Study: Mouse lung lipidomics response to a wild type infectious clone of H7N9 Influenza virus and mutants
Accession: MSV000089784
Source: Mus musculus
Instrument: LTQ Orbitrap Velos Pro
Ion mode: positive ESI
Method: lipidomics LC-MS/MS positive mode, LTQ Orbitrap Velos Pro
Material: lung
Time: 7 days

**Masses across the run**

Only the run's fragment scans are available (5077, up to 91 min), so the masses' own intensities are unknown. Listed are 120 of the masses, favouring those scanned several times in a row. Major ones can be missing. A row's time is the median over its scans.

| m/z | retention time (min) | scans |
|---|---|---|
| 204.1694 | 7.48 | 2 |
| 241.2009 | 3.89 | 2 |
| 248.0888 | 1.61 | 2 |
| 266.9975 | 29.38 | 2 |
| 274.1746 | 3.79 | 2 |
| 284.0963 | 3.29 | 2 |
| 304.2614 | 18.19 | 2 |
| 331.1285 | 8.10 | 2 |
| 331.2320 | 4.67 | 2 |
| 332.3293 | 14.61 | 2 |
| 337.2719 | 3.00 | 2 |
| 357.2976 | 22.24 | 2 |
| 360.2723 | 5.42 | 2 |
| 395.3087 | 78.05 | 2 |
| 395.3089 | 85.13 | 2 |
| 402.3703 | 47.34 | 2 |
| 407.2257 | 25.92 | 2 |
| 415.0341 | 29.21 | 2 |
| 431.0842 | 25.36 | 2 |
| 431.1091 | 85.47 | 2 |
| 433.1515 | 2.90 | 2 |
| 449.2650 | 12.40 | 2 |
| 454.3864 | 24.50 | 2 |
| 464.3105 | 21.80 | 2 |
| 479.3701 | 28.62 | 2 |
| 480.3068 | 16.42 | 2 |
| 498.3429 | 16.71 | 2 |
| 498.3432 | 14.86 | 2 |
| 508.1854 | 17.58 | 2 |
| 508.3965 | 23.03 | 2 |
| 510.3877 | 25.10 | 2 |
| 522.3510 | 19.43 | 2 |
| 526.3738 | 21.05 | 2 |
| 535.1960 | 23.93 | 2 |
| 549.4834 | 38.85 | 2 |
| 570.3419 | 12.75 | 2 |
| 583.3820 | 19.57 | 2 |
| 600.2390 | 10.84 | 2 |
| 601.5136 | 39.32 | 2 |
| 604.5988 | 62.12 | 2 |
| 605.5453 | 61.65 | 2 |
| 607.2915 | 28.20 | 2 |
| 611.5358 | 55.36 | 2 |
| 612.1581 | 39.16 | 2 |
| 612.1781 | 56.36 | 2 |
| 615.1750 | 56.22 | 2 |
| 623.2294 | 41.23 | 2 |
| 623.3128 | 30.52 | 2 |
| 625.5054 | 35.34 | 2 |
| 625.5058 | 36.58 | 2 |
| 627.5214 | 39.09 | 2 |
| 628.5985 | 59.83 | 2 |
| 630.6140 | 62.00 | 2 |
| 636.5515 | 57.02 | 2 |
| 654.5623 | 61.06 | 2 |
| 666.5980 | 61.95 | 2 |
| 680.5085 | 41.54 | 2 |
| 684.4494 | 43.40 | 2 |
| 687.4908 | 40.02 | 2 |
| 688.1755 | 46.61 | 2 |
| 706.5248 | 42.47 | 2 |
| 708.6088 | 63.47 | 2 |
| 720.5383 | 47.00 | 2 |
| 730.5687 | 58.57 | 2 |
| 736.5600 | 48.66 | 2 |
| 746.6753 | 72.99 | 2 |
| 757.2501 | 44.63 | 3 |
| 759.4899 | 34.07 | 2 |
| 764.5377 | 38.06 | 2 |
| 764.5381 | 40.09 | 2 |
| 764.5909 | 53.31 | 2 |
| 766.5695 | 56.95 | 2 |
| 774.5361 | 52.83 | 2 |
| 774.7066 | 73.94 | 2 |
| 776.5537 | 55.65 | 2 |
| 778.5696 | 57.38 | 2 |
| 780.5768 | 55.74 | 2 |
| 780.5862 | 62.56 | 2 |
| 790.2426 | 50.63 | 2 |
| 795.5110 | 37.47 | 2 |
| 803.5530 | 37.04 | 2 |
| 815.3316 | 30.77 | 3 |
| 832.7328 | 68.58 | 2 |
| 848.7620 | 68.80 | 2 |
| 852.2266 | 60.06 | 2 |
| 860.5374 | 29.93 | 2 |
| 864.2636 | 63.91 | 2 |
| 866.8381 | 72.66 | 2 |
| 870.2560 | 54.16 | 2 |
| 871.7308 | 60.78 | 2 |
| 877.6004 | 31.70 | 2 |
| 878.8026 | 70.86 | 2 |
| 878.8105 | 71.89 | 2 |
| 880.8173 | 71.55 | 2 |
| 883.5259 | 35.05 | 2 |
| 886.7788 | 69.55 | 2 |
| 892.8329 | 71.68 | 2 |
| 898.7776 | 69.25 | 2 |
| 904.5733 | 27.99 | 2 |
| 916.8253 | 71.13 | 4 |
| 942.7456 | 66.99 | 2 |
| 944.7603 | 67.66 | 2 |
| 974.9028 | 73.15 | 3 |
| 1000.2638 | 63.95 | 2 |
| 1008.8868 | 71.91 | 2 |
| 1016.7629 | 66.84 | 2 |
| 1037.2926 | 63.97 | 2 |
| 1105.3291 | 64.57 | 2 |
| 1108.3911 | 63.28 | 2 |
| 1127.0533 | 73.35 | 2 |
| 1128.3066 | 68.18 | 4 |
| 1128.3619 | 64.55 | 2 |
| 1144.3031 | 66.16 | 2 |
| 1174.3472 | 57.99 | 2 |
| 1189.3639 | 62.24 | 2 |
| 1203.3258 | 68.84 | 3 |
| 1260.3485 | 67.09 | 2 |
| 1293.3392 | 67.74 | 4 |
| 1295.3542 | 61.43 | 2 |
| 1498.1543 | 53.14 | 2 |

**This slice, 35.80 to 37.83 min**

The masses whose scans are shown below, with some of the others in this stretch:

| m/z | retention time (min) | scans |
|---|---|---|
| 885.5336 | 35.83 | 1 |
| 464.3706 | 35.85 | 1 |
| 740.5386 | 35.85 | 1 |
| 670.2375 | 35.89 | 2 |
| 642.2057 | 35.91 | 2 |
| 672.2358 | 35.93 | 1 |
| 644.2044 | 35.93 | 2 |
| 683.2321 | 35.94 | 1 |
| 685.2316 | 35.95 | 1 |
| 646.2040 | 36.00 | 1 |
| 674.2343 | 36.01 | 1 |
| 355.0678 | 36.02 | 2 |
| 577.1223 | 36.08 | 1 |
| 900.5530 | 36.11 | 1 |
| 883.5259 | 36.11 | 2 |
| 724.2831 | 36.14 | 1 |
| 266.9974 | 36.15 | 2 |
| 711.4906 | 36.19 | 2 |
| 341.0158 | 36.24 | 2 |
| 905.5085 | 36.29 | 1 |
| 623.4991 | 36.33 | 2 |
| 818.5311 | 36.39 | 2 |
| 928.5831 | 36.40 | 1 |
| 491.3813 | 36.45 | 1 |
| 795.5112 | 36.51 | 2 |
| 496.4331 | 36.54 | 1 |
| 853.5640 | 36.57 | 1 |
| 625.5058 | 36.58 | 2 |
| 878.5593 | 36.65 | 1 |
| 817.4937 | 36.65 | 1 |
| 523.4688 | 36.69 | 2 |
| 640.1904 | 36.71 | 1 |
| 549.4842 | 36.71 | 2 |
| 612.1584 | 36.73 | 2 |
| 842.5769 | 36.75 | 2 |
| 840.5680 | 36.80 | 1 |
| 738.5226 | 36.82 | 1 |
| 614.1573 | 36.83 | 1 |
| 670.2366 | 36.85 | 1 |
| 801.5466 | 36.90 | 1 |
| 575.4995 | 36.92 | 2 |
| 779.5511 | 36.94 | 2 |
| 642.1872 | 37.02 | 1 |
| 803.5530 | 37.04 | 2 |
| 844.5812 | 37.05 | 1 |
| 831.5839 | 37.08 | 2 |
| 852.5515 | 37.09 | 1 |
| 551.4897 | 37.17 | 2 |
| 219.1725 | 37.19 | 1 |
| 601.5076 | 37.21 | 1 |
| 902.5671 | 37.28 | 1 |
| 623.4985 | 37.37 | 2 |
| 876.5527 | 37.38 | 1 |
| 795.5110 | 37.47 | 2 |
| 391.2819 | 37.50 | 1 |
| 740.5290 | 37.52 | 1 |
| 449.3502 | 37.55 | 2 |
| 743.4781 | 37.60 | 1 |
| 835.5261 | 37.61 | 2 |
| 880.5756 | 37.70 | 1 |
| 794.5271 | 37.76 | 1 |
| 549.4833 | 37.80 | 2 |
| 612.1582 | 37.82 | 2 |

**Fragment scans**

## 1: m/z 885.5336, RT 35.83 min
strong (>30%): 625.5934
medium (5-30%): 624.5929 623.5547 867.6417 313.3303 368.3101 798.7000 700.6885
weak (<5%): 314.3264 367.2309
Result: Best ion formula, uncertain: C47H80O13P+. The selected precursor is its M+2 isotope peak.

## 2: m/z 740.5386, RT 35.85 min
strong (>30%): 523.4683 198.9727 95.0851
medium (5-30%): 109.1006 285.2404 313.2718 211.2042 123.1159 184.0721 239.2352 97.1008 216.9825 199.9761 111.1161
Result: Best ion formula, uncertain: C38H79NO10P+. Estimated probability 0.62.
Annotated peaks: m/z 95.0851 C7H11+ | m/z 97.1008 C7H13+ | m/z 109.1006 C8H13+ | m/z 111.1161 C8H15+ | m/z 123.1159 C9H15+ | m/z 184.0721 C5H15NO4P+ | m/z 211.2042 C14H27O+ | m/z 239.2352 C16H31O+ | m/z 285.2404 C17H33O3+ | m/z 313.2718 C19H37O3+ | m/z 523.4683 C33H63O4+

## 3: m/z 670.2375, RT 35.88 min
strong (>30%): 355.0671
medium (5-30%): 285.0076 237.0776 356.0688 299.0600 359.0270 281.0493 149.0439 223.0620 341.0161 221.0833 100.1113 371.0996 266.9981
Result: By mass alone: 149.0439 C5H9O5+, 100.1113 C6H14N+. No formula scored well. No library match.

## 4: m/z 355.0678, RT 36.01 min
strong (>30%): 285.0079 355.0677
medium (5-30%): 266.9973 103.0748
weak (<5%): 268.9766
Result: Reads as siloxane background ion. Estimated probability 0.95.

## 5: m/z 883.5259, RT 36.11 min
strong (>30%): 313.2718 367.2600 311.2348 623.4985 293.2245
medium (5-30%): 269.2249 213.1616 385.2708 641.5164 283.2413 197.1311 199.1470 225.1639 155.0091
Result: Lipid PI 38:6 (C47H79O13P, [M+H]+); chains and positions are not fixed. Estimated probability 0.95.
Annotated peaks: m/z 155.0091 C3H8O5P+ | m/z 197.1311 C15H17+ | m/z 199.1470 C15H19+ | m/z 269.2249 C20H29+ | m/z 283.2413 C21H31+ | m/z 293.2245 C22H29+ | m/z 311.2348 C22H31O+ | m/z 313.2718 C19H37O3+

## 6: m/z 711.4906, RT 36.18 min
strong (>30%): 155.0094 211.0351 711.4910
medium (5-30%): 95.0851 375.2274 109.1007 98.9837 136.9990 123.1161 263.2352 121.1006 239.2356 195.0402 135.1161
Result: Formula candidates: C40H72O8P+, score 0.66. If right, neutral C40H71O8P, [M+H]+. Assuming C40H72O8P+: fragments: 375.2274 C19H36O5P+, 263.2352 C18H31O+, 239.2356 C16H31O+, 211.0351 C6H12O6P+, 195.0402 C6H12O5P+, 155.0094 C3H8O5P+, 136.9990 C3H6O4P+, 135.1161 C10H15+, 123.1161 C9H15+, 121.1006 C9H13+, 109.1007 C8H13+, 98.9837 H4O4P+, 95.0851 C7H11+. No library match.

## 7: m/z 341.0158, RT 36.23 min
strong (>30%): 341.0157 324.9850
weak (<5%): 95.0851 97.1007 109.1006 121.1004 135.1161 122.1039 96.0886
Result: By mass alone: 135.1161 C10H15+, 121.1004 C9H13+, 109.1006 C8H13+, 97.1007 C7H13+, 95.0851 C7H11+. Formula candidates: C10H15O9P2+, score 0.25. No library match.

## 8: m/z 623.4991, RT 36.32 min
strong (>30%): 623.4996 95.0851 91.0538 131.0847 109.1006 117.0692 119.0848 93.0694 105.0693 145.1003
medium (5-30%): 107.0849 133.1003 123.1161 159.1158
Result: The ion is C41H67O4+. Estimated probability 0.98.
Annotated peaks: m/z 91.0538 C7H7+ | m/z 93.0694 C7H9+ | m/z 95.0851 C7H11+ | m/z 105.0693 C8H9+ | m/z 107.0849 C8H11+ | m/z 109.1006 C8H13+ | m/z 117.0692 C9H9+ | m/z 119.0848 C9H11+ | m/z 123.1161 C9H15+ | m/z 131.0847 C10H11+ | m/z 133.1003 C10H13+ | m/z 145.1003 C11H13+ | m/z 159.1158 C12H15+ | m/z 623.4996 precursor

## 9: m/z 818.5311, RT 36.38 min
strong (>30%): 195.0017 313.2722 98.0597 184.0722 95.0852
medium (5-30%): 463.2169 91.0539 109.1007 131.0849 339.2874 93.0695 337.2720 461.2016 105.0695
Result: By mass alone: 131.0849 C10H11+, 109.1007 C8H13+, 105.0695 C8H9+, 98.0597 C5H8NO+, 95.0852 C7H11+, 93.0695 C7H9+, 91.0539 C7H7+. No formula scored well. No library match.

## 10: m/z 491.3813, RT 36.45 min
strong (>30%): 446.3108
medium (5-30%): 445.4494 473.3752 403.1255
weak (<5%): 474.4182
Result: Formula candidates: C29H51N2O4+, score 0.11. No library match.

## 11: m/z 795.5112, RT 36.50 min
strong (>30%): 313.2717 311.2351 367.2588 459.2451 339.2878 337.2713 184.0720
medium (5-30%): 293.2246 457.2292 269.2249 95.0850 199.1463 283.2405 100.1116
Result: By mass alone: 100.1116 C6H14N+, 95.0850 C7H11+. No formula scored well. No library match.

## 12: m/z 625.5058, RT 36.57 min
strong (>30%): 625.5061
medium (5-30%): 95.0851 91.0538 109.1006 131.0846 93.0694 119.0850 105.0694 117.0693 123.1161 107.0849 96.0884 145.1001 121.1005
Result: By mass alone: 145.1001 C11H13+, 131.0846 C10H11+, 123.1161 C9H15+, 121.1005 C9H13+, 119.0850 C9H11+, 117.0693 C9H9+, 109.1006 C8H13+, 107.0849 C8H11+, 105.0694 C8H9+, 95.0851 C7H11+, 93.0694 C7H9+, 91.0538 C7H7+. No formula scored well. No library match.

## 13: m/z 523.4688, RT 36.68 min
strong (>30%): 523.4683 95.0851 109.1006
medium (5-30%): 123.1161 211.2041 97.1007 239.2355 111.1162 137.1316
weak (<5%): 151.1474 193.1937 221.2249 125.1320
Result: The ion is C33H63O4+. Estimated probability 0.96. Class: Glycerolipids.
Annotated peaks: m/z 95.0851 C7H11+ | m/z 97.1007 C7H13+ | m/z 109.1006 C8H13+ | m/z 111.1162 C8H15+ | m/z 123.1161 C9H15+ | m/z 125.1320 C9H17+ | m/z 137.1316 C10H17+ | m/z 151.1474 C11H19+ | m/z 193.1937 C14H25+ | m/z 211.2041 C14H27O+ | m/z 221.2249 C16H29+ | m/z 239.2355 C16H31O+ | m/z 523.4683 precursor

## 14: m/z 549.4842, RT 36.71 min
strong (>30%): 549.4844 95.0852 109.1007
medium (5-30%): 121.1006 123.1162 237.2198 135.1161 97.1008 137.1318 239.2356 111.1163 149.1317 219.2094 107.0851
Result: The ion is C35H65O4+. Estimated probability 0.99.
Annotated peaks: m/z 95.0852 C7H11+ | m/z 97.1008 C7H13+ | m/z 107.0851 C8H11+ | m/z 109.1007 C8H13+ | m/z 111.1163 C8H15+ | m/z 121.1006 C9H13+ | m/z 123.1162 C9H15+ | m/z 135.1161 C10H15+ | m/z 137.1318 C10H17+ | m/z 149.1317 C11H17+ | m/z 219.2094 C16H27+ | m/z 237.2198 C16H29O+ | m/z 239.2356 C16H31O+ | m/z 549.4844 precursor

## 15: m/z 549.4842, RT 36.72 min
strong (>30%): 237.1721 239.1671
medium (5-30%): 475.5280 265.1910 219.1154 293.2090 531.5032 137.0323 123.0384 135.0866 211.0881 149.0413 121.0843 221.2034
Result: The ion is C35H65O4+. A better scan would help confirm this.

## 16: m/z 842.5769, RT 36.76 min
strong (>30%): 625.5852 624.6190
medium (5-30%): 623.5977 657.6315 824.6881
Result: Best ion formula, uncertain: C46H83NO10P+. The selected precursor is its M+2 isotope peak.

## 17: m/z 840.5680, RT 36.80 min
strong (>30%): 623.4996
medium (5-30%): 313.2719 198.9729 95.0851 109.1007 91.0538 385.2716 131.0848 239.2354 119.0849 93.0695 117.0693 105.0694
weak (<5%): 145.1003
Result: Best ion formula, uncertain: C46H83NO10P+. Estimated probability 0.66.
Annotated peaks: m/z 91.0538 C7H7+ | m/z 93.0695 C7H9+ | m/z 95.0851 C7H11+ | m/z 105.0694 C8H9+ | m/z 109.1007 C8H13+ | m/z 117.0693 C9H9+ | m/z 119.0849 C9H11+ | m/z 131.0848 C10H11+ | m/z 145.1003 C11H13+ | m/z 239.2354 C16H31O+ | m/z 313.2719 C19H37O3+ | m/z 385.2716 C25H37O3+

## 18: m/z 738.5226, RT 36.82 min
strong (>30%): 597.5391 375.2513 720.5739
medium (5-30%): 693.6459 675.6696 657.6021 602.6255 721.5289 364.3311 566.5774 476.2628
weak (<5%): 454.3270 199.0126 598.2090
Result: Best ion formula, uncertain: C38H77NO10P+.

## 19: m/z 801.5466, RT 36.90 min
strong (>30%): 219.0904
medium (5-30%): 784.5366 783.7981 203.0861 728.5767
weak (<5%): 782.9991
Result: Ion C48H73N4O6+, likely [M+NH4]+ of C48H69N3O6; structure open. This ion alone may not settle the call. Estimated probability 0.70.
Annotated peaks: m/z 219.0904 C15H11N2+

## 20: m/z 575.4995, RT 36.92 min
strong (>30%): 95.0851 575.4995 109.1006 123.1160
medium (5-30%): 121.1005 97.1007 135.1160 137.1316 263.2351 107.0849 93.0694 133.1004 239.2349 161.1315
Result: The ion is C37H67O4+. Estimated probability 0.99. Class: Glycerolipids.
Annotated peaks: m/z 93.0694 C7H9+ | m/z 95.0851 C7H11+ | m/z 97.1007 C7H13+ | m/z 107.0849 C8H11+ | m/z 109.1006 C8H13+ | m/z 121.1005 C9H13+ | m/z 123.1160 C9H15+ | m/z 133.1004 C10H13+ | m/z 135.1160 C10H15+ | m/z 137.1316 C10H17+ | m/z 161.1315 C12H17+ | m/z 239.2349 C16H31O+ | m/z 263.2351 C18H31O+ | m/z 575.4995 precursor

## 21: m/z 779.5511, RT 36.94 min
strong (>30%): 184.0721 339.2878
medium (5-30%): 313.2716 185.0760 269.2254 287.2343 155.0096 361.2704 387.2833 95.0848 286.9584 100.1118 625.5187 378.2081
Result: By mass alone: 100.1118 C6H14N+, 95.0848 C7H11+. No formula scored well. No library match.

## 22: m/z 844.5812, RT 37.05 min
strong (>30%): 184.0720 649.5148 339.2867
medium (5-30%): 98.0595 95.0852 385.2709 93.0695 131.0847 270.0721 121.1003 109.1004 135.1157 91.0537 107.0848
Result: Formula only (level 4): ion C49H83NO8P+; adduct uncertain.
Annotated peaks: m/z 91.0537 C7H7+ | m/z 93.0695 C7H9+ | m/z 95.0852 C7H11+ | m/z 98.0595 C5H8NO+ | m/z 107.0848 C8H11+ | m/z 109.1004 C8H13+ | m/z 121.1003 C9H13+ | m/z 131.0847 C10H11+ | m/z 135.1157 C10H15+ | m/z 184.0720 C5H15NO4P+ | m/z 270.0721 C8H17NO7P+ | m/z 339.2867 C21H39O3+

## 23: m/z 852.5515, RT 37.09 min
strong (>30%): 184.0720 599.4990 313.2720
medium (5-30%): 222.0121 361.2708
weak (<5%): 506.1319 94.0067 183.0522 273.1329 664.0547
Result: Level 3: PC 42:11 | C50H78NO8P | [M+H]+. Only the total of carbons and double bonds is known.
Annotated peaks: m/z 184.0720 C5H15NO4P+ | m/z 313.2720 C19H37O3+ | m/z 361.2708 C23H37O3+ | m/z 599.4990 C39H67O4+

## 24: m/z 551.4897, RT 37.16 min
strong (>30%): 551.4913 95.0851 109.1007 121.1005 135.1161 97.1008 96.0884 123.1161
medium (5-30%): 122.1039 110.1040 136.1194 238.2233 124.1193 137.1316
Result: By mass alone: 137.1316 C10H17+, 135.1161 C10H15+, 123.1161 C9H15+, 121.1005 C9H13+, 109.1007 C8H13+, 97.1008 C7H13+, 95.0851 C7H11+. Formula candidates: C37H63N2O+, score 0.12. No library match.

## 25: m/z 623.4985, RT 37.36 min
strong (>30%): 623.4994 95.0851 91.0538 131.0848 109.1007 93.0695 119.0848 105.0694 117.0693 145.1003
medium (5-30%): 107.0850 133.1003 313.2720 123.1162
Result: Ion C41H67O4+, likely [M+H-H2O]+ of C41H68O5; structure open. Estimated probability 0.96. Class: Glycerolipids.
Annotated peaks: m/z 91.0538 C7H7+ | m/z 93.0695 C7H9+ | m/z 95.0851 C7H11+ | m/z 105.0694 C8H9+ | m/z 107.0850 C8H11+ | m/z 109.1007 C8H13+ | m/z 117.0693 C9H9+ | m/z 119.0848 C9H11+ | m/z 123.1162 C9H15+ | m/z 131.0848 C10H11+ | m/z 133.1003 C10H13+ | m/z 145.1003 C11H13+ | m/z 313.2720 C19H37O3+ | m/z 623.4994 precursor

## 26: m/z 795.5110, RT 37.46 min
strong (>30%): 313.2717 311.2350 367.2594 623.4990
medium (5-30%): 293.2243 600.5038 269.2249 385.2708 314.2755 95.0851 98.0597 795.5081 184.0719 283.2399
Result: Ion C44H76O10P+, likely [M+H-H2O]+ of C44H77O11P; structure open. Estimated probability 0.94. Class: Glycerophospholipids.
Annotated peaks: m/z 95.0851 C7H11+ | m/z 269.2249 C20H29+ | m/z 283.2399 C21H31+ | m/z 293.2243 C22H29+ | m/z 311.2350 C22H31O+ | m/z 313.2717 C19H37O3+ | m/z 367.2594 C18H40O5P+ | m/z 795.5081 precursor

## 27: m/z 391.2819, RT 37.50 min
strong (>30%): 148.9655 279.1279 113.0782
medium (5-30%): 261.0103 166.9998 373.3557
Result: Best ion formula, uncertain: C24H39O4+. A better scan would help confirm this. Some main peaks are unassigned, so the spectrum may be mixed.

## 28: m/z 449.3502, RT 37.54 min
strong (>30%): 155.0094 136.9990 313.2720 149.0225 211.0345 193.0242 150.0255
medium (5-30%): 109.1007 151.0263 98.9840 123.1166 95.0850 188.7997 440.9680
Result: By mass alone: 123.1166 C9H15+, 109.1007 C8H13+, 95.0850 C7H11+. No formula scored well. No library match.

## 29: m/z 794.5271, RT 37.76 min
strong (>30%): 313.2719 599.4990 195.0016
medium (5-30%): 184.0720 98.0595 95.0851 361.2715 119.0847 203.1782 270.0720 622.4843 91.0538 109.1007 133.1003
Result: Probably PS O-38:6, C44H76NO9P, as [M+H]+. Estimated probability 0.74.
Annotated peaks: m/z 91.0538 C7H7+ | m/z 95.0851 C7H11+ | m/z 98.0595 C5H8NO+ | m/z 109.1007 C8H13+ | m/z 119.0847 C9H11+ | m/z 133.1003 C10H13+ | m/z 184.0720 C5H15NO4P+ | m/z 203.1782 C15H23+ | m/z 270.0720 C8H17NO7P+ | m/z 313.2719 C19H37O3+ | m/z 361.2715 C23H37O3+ | m/z 599.4990 C39H67O4+

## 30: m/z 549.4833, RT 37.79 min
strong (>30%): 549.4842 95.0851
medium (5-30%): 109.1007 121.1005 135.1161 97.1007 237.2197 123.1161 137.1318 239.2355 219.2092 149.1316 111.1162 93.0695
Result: Ion C35H65O4+, likely [M+H-H2O]+ of C35H66O5; structure open. Estimated probability 0.91. Class: Glycerolipids.
Annotated peaks: m/z 93.0695 C7H9+ | m/z 95.0851 C7H11+ | m/z 97.1007 C7H13+ | m/z 109.1007 C8H13+ | m/z 111.1162 C8H15+ | m/z 121.1005 C9H13+ | m/z 123.1161 C9H15+ | m/z 135.1161 C10H15+ | m/z 137.1318 C10H17+ | m/z 149.1316 C11H17+ | m/z 219.2092 C16H27+ | m/z 237.2197 C16H29O+ | m/z 239.2355 C16H31O+ | m/z 549.4842 precursor

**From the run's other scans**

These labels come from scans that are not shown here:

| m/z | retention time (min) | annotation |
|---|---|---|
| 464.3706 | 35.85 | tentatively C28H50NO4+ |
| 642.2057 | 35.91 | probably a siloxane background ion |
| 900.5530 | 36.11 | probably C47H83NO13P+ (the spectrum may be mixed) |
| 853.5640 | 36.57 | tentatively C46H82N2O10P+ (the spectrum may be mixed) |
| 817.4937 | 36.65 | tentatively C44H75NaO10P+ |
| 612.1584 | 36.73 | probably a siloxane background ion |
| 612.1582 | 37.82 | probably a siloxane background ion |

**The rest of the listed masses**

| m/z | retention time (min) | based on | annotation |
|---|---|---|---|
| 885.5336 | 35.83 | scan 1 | perhaps an isotope peak of C47H80O13P+ |
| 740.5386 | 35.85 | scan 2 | tentatively C38H79NO10P+ |
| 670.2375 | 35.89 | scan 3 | not assigned |
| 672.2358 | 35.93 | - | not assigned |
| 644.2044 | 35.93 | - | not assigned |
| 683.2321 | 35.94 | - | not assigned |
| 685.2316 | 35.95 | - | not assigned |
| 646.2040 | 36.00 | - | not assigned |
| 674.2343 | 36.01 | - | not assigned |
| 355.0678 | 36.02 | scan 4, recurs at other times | probably a siloxane background ion (perhaps background, or a peak's tail) |
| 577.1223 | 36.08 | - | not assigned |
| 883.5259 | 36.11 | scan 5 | PI 38:6, C47H79O13P [M+H]+ |
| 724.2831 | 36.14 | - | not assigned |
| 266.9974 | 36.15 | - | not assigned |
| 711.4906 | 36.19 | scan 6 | not assigned |
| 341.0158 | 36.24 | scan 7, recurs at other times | not assigned (perhaps background, or a peak's tail) |
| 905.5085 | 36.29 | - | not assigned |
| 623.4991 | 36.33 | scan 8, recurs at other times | C41H67O4+ (perhaps background, or a peak's tail) |
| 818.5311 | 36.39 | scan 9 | not assigned |
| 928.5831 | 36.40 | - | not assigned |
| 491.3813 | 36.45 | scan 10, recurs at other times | not assigned (perhaps background, or a peak's tail) |
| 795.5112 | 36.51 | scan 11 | not assigned |
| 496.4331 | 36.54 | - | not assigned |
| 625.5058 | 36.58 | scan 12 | not assigned |
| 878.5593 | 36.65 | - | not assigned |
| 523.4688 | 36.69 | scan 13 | C33H63O4+ |
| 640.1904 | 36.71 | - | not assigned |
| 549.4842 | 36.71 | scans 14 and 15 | C35H65O4+ |
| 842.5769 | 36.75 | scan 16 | perhaps an isotope peak of C46H83NO10P+ |
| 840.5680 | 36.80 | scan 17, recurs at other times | tentatively C46H83NO10P+ (perhaps background, or a peak's tail) |
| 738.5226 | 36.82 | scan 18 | tentatively C38H77NO10P+ |
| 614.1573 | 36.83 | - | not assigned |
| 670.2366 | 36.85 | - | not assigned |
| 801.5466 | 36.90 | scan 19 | probably C48H69N3O6 [M+NH4]+ |
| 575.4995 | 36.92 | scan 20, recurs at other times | C37H67O4+ (perhaps background, or a peak's tail) |
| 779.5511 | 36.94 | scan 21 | not assigned |
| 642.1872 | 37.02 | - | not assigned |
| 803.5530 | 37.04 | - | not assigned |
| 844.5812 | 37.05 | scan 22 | C49H83NO8P+ |
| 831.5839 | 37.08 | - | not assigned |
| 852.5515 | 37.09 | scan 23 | PC 42:11, C50H78NO8P [M+H]+ |
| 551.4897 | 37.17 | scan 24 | not assigned |
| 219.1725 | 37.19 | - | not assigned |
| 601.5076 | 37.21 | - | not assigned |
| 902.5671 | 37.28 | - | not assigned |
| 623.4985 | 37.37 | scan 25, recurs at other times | probably C41H68O5 [M+H-H2O]+ (perhaps background, or a peak's tail) |
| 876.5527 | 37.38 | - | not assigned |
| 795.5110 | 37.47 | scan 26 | probably C44H77O11P [M+H-H2O]+ |
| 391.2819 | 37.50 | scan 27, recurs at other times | tentatively C24H39O4+ (the spectrum may be mixed) (perhaps background, or a peak's tail) |
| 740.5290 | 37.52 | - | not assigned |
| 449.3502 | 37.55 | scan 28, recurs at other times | not assigned (perhaps background, or a peak's tail) |
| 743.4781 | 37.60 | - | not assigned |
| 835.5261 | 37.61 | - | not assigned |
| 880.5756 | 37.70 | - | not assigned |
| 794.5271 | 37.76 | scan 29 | likely PS O-38:6, C44H76NO9P [M+H]+ |
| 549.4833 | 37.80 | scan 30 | probably C35H66O5 [M+H-H2O]+ |